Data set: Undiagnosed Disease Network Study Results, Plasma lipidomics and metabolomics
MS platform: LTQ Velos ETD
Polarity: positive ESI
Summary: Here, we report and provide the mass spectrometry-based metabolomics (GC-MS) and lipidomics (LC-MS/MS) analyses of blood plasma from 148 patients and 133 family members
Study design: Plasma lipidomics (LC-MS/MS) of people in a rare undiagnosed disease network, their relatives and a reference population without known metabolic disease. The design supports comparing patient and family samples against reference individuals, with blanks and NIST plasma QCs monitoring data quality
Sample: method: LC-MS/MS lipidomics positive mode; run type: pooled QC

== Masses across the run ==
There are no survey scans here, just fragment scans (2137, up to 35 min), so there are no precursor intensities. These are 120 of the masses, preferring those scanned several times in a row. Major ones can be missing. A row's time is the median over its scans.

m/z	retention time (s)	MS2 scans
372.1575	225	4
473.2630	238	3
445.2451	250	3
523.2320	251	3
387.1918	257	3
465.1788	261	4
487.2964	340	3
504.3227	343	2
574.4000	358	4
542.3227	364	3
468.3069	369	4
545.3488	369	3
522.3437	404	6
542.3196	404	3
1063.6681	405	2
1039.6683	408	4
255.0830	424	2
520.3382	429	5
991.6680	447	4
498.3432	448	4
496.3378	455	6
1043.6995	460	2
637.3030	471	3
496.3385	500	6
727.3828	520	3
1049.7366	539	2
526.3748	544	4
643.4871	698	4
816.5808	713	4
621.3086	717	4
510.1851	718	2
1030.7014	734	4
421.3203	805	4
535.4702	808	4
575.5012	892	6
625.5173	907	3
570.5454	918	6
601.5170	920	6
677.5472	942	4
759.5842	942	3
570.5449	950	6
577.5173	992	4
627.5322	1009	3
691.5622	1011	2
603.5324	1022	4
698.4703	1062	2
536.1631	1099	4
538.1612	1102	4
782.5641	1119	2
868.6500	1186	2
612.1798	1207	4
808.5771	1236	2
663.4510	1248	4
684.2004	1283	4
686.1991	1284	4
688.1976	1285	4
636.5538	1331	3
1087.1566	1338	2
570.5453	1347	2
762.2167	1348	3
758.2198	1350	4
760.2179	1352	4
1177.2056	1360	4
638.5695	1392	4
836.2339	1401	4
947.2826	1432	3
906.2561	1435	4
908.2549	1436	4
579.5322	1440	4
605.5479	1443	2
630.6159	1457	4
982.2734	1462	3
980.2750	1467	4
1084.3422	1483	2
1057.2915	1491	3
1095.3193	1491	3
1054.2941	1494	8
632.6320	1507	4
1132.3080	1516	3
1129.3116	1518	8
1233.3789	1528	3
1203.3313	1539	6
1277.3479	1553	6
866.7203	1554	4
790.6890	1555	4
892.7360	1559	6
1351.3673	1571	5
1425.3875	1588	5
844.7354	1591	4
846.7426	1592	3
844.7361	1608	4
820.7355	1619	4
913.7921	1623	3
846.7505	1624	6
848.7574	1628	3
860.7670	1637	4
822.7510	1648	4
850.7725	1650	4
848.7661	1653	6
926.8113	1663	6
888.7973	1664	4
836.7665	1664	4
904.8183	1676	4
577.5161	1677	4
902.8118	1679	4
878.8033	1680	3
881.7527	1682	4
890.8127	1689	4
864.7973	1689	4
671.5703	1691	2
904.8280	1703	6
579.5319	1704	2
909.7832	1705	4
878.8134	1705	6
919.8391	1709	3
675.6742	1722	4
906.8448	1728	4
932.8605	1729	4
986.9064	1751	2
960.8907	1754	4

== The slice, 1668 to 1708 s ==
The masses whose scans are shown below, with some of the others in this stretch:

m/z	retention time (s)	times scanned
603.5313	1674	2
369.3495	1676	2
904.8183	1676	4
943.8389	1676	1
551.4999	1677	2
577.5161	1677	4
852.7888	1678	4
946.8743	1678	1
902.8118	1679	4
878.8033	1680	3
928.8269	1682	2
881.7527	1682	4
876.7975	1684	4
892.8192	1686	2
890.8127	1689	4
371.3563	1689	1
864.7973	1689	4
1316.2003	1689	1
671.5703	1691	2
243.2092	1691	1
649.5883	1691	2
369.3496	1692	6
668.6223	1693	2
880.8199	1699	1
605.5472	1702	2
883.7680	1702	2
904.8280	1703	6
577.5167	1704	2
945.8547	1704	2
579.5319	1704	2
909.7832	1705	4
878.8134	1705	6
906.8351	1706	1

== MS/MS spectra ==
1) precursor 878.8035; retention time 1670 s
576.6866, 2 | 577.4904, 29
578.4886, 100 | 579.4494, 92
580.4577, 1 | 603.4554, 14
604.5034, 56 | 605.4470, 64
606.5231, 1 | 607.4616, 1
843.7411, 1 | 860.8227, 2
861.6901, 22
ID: Best ion formula, uncertain: C55H106NO6+. What was isolated is the M+2 isotope of that ion.

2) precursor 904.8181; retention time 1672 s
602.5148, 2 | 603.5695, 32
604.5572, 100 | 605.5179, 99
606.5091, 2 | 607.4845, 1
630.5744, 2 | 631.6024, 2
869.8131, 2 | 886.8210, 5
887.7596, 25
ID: Best ion formula, uncertain: C57H108NO6+. What was isolated is the M+2 isotope of that ion.

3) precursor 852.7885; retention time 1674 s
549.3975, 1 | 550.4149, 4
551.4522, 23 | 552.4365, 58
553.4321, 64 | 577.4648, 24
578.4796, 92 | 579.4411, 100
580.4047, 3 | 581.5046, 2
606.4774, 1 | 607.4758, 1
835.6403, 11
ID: Best ion formula, uncertain: C53H104NO6+. What was isolated is the M+2 isotope of that ion.

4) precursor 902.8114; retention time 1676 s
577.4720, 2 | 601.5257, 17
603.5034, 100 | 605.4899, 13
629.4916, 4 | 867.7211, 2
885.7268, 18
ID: Best ion formula, uncertain: C57H108NO6+.

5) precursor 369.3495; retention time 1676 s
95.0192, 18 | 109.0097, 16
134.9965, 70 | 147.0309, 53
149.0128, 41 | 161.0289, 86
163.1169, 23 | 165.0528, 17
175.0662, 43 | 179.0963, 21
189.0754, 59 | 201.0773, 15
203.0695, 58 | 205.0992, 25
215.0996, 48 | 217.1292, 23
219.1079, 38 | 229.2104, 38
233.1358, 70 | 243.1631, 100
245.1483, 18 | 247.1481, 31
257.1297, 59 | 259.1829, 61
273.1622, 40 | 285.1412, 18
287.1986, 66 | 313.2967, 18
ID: Ion formula C27H45+; adduct and structure open. A better scan would help confirm this. Some main peaks are unassigned, so the spectrum may be mixed.

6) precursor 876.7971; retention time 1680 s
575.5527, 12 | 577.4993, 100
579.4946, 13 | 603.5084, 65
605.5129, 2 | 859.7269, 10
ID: Best ion formula, uncertain: C55H106NO6+. Some main peaks are unassigned, so the spectrum may be mixed.

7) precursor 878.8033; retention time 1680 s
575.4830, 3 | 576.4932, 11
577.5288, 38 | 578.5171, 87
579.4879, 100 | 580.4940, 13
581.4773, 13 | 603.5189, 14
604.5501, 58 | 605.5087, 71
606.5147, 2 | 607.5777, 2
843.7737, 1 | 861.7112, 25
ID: Best ion formula, uncertain: C55H106NO6+. What was isolated is the M+2 isotope of that ion.

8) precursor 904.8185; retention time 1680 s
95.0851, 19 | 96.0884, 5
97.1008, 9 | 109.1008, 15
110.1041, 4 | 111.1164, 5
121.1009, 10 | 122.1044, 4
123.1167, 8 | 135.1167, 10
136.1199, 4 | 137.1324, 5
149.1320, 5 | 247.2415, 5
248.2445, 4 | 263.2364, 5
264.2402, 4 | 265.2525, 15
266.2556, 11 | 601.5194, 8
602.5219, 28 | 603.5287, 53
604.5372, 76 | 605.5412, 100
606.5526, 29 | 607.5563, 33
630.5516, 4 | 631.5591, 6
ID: Ion formula C57H108NO6+; adduct and structure open. What was isolated is the M+2 isotope of that ion.

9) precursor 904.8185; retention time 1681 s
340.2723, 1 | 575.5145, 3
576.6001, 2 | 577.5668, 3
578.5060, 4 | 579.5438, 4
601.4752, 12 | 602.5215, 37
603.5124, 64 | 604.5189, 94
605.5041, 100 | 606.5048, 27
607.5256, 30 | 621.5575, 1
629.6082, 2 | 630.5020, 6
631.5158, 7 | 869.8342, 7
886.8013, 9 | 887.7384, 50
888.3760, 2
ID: Best ion formula, uncertain: C57H108NO6+. What was isolated is the M+2 isotope of that ion.

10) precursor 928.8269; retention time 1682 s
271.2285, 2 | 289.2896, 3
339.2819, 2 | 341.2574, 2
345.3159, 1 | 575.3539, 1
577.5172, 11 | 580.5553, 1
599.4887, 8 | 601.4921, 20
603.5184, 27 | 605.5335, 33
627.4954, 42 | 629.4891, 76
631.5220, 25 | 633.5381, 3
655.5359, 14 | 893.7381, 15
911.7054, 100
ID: Best ion formula, uncertain: C59H110NO6+. A better scan would help confirm this. Some main peaks are unassigned, so the spectrum may be mixed.

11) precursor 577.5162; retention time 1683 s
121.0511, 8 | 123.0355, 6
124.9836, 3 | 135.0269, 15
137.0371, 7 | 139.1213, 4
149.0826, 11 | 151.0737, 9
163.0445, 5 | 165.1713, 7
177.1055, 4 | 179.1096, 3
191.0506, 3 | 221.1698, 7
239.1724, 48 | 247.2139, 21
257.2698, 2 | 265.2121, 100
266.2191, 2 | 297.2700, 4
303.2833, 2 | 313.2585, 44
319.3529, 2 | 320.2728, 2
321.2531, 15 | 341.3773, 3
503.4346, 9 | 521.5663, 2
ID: Ion formula C37H69O4+; adduct and structure open. A better scan would help confirm this. Some main peaks are unassigned, so the spectrum may be mixed.

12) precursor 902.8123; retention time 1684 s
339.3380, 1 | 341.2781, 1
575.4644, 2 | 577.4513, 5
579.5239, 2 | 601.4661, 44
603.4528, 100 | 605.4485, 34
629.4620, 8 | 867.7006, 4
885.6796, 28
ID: Best ion formula, uncertain: C57H108NO6+. Some main peaks are unassigned, so the spectrum may be mixed.

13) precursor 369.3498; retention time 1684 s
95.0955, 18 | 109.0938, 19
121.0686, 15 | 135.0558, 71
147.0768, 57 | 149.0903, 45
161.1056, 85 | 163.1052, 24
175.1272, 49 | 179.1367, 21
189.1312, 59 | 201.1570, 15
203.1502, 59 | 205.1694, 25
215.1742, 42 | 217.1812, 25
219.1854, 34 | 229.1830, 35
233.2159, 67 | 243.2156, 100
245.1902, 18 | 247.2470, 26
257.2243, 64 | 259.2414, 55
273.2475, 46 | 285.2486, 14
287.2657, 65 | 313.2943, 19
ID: Best ion formula, uncertain: C27H45+. A better scan would help confirm this. Some main peaks are unassigned, so the spectrum may be mixed.

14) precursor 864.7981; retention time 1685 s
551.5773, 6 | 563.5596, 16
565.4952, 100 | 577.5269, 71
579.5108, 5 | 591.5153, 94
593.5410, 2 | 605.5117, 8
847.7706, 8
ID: Ion formula C54H106NO6+; adduct and structure open. Some main peaks are unassigned, so the spectrum may be mixed.

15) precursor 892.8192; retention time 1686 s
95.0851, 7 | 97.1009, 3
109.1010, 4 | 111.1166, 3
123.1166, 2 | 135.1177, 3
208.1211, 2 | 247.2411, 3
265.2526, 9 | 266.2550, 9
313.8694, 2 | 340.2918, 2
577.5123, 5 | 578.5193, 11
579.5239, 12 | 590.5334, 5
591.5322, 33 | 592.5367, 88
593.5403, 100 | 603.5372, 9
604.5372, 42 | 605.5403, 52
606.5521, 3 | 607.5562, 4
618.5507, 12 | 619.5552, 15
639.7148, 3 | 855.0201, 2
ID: Ion formula C56H108NO6+; adduct and structure open. What was isolated is the M+2 isotope of that ion.

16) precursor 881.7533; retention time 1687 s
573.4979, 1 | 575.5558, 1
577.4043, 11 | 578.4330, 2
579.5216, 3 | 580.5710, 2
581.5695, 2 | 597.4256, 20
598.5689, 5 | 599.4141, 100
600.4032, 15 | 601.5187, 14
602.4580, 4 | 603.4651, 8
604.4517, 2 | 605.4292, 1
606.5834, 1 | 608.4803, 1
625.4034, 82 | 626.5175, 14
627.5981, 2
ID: Ion formula C55H102NaO6+; adduct and structure open. A better scan would help confirm this. Some main peaks are unassigned, so the spectrum may be mixed.

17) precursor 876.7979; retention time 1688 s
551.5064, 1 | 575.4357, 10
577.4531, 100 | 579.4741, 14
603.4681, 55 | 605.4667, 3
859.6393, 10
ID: Best ion formula, uncertain: C55H106NO6+. A better scan would help confirm this. Some main peaks are unassigned, so the spectrum may be mixed.

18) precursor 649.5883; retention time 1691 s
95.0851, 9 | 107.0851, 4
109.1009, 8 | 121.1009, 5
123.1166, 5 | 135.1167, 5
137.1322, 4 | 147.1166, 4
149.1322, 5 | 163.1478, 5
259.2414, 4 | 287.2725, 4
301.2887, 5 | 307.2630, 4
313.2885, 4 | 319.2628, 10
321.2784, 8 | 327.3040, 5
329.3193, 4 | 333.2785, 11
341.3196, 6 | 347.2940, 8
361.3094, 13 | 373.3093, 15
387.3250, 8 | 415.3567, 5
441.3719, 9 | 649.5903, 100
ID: A weak lead: CE 18:2, C45H76O2, [M+H]+.
Peak formulas, by exact mass: m/z 95.0851 C7H11+ | m/z 107.0851 C8H11+ | m/z 109.1009 C8H13+ | m/z 121.1009 C9H13+ | m/z 123.1166 C9H15+ | m/z 135.1167 C10H15+ | m/z 137.1322 C10H17+ | m/z 147.1166 C11H15+ | m/z 149.1322 C11H17+ | m/z 163.1478 C12H19+ | m/z 259.2414 C19H31+ | m/z 287.2725 C21H35+ | m/z 301.2887 C22H37+ | m/z 307.2630 C20H35O2+ | m/z 313.2885 C23H37+ | m/z 319.2628 C21H35O2+ | m/z 321.2784 C21H37O2+ | m/z 327.3040 C24H39+ | m/z 329.3193 C24H41+ | m/z 333.2785 C22H37O2+ | m/z 341.3196 C25H41+ | m/z 347.2940 C23H39O2+ | m/z 361.3094 C24H41O2+ | m/z 373.3093 C25H41O2+ | m/z 387.3250 C26H43O2+ | m/z 415.3567 C28H47O2+ | m/z 441.3719 C30H49O2+ | m/z 649.5903 C45H77O2+ precursor

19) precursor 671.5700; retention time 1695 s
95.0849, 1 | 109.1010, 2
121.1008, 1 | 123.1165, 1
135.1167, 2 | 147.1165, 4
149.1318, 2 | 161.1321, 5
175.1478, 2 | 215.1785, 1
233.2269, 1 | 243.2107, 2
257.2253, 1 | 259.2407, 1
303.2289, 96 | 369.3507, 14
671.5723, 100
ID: Comes out with scan 18, and the two masses fit one molecule, C45H76O2, as [M+H]+ there and [M+Na]+ here. Lipid CE 18:2 (C45H76O2, [M+Na]+), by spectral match. Double-bond position and branching are not determined.
Peak formulas, by exact mass: m/z 121.1008 C9H13+ | m/z 161.1321 C12H17+ | m/z 259.2407 C19H31+ | m/z 303.2289 C18H32NaO2+ | m/z 369.3507 C27H45+ | m/z 671.5723 C45H76NaO2+ precursor

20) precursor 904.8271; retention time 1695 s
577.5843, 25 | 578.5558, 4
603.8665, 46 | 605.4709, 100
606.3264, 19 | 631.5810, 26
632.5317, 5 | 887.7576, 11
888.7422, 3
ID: Best ion formula, uncertain: C57H110NO6+. Some main peaks are unassigned, so the spectrum may be mixed.

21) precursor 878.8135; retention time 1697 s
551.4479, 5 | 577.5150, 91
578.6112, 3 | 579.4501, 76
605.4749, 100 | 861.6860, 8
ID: Ion formula C55H108NO6+; adduct and structure open. A better scan would help confirm this. Some main peaks are unassigned, so the spectrum may be mixed.

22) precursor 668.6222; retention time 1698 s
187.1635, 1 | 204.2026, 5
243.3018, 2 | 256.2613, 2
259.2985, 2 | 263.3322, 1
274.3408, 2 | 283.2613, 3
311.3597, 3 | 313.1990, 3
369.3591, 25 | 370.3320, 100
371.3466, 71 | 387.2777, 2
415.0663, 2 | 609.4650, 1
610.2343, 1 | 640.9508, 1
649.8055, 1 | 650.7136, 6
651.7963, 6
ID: Best ion formula, uncertain: C45H80NO2+. What was isolated is the M+2 isotope of that ion.

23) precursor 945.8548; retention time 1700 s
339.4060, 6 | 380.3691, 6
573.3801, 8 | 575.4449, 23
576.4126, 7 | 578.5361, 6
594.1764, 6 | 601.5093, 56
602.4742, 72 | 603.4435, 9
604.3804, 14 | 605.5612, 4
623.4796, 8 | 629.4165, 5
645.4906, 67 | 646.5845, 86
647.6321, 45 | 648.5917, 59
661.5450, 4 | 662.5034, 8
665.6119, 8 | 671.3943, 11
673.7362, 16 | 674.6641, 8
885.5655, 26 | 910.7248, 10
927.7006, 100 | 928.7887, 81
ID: Best ion formula, uncertain: C59H113N2O6+. This ion alone may not settle the call. Some main peaks are unassigned, so the spectrum may be mixed.

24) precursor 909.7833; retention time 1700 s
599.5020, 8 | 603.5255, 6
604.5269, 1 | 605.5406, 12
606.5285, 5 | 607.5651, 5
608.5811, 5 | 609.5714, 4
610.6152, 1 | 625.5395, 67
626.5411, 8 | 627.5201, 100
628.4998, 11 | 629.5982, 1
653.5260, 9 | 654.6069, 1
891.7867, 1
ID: Ion formula C57H106NaO6+; adduct and structure open. A better scan would help confirm this.

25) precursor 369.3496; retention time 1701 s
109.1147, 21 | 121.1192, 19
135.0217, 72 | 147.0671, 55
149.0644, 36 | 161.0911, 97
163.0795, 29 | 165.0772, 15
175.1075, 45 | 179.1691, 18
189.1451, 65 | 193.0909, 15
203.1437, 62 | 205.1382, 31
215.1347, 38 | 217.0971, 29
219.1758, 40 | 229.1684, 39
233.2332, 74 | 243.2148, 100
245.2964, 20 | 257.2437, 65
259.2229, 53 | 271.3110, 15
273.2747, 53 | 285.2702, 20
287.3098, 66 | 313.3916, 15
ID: Ion formula C27H45+; adduct and structure open. A better scan would help confirm this. Some main peaks are unassigned, so the spectrum may be mixed.

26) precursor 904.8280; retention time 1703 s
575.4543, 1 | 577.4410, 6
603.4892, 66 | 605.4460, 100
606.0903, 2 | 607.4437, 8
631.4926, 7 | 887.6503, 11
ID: Best ion formula, uncertain: C57H110NO6+. Some main peaks are unassigned, so the spectrum may be mixed.

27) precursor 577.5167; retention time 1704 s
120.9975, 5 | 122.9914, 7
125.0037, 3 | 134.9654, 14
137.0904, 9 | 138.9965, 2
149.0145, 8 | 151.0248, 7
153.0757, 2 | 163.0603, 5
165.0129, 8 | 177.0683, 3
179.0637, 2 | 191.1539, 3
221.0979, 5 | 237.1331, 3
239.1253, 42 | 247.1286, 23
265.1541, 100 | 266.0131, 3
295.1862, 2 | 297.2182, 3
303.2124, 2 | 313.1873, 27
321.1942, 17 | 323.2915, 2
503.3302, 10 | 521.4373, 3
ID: Ion formula C37H69O4+; adduct and structure open. A better scan would help confirm this. Some main peaks are unassigned, so the spectrum may be mixed.

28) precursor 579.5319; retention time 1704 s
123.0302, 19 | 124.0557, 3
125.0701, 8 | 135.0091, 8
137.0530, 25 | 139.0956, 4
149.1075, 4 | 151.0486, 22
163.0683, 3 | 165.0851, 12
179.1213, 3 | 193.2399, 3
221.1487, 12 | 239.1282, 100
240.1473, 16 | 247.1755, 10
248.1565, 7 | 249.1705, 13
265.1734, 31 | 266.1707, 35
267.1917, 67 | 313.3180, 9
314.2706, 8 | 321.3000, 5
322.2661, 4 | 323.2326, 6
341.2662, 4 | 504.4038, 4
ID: Ion formula C37H71O4+; adduct and structure open. A better scan would help confirm this.

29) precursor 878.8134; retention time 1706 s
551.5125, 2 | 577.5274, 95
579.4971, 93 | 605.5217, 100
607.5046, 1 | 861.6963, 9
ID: Best ion formula, uncertain: C55H108NO6+.

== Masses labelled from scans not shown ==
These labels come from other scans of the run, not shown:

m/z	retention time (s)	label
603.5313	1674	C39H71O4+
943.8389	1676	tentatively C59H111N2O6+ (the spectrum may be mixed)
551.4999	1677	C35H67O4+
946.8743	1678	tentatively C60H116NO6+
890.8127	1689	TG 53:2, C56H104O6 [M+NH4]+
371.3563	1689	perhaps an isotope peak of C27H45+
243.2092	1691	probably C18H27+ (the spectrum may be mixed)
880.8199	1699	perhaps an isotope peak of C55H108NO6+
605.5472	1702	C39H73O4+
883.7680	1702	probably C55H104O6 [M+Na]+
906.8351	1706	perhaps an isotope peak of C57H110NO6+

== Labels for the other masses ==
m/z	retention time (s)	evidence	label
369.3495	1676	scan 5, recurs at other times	probably C27H45+ (the spectrum may be mixed) (perhaps background, or a peak's tail)
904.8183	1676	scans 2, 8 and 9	perhaps an isotope peak of C57H108NO6+
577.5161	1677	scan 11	probably C37H69O4+ (the spectrum may be mixed)
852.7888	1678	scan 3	perhaps an isotope peak of C53H104NO6+
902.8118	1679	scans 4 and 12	tentatively C57H108NO6+
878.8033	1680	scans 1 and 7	perhaps an isotope peak of C55H106NO6+
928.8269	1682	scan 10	tentatively C59H110NO6+ (the spectrum may be mixed)
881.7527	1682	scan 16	probably C55H102NaO6+ (the spectrum may be mixed)
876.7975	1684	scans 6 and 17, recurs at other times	tentatively C55H106NO6+ (the spectrum may be mixed) (perhaps background, or a peak's tail)
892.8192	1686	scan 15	perhaps an isotope peak of C56H108NO6+
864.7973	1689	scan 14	probably C54H106NO6+ (the spectrum may be mixed)
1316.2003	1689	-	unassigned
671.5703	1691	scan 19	putatively CE 18:2, C45H76O2 [M+Na]+
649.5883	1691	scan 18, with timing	probably [M+H]+ of the molecule that gives 671.5703 (putatively CE 18:2)
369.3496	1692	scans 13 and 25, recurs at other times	tentatively C27H45+ (the spectrum may be mixed) (perhaps background, or a peak's tail)
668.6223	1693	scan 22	perhaps an isotope peak of C45H80NO2+
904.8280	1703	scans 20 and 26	tentatively C57H110NO6+ (the spectrum may be mixed)
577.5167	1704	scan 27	probably C37H69O4+ (the spectrum may be mixed)
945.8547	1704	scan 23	tentatively C59H113N2O6+ (the spectrum may be mixed)
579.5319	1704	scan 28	probably C37H71O4+
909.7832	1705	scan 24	probably C57H106NaO6+
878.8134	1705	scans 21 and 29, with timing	probably [M+NH4]+ of the molecule that gives 883.7680 (C55H104O6)

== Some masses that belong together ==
- At 1691 s, 2 masses probably come from one molecule, putatively CE 18:2 (C45H76O2): 671.5703 [M+Na]+ and 649.5883 [M+H]+.
- At 1702 s, 2 masses probably come from one molecule, C55H104O6: 883.7680 [M+Na]+ and 878.8134 [M+NH4]+.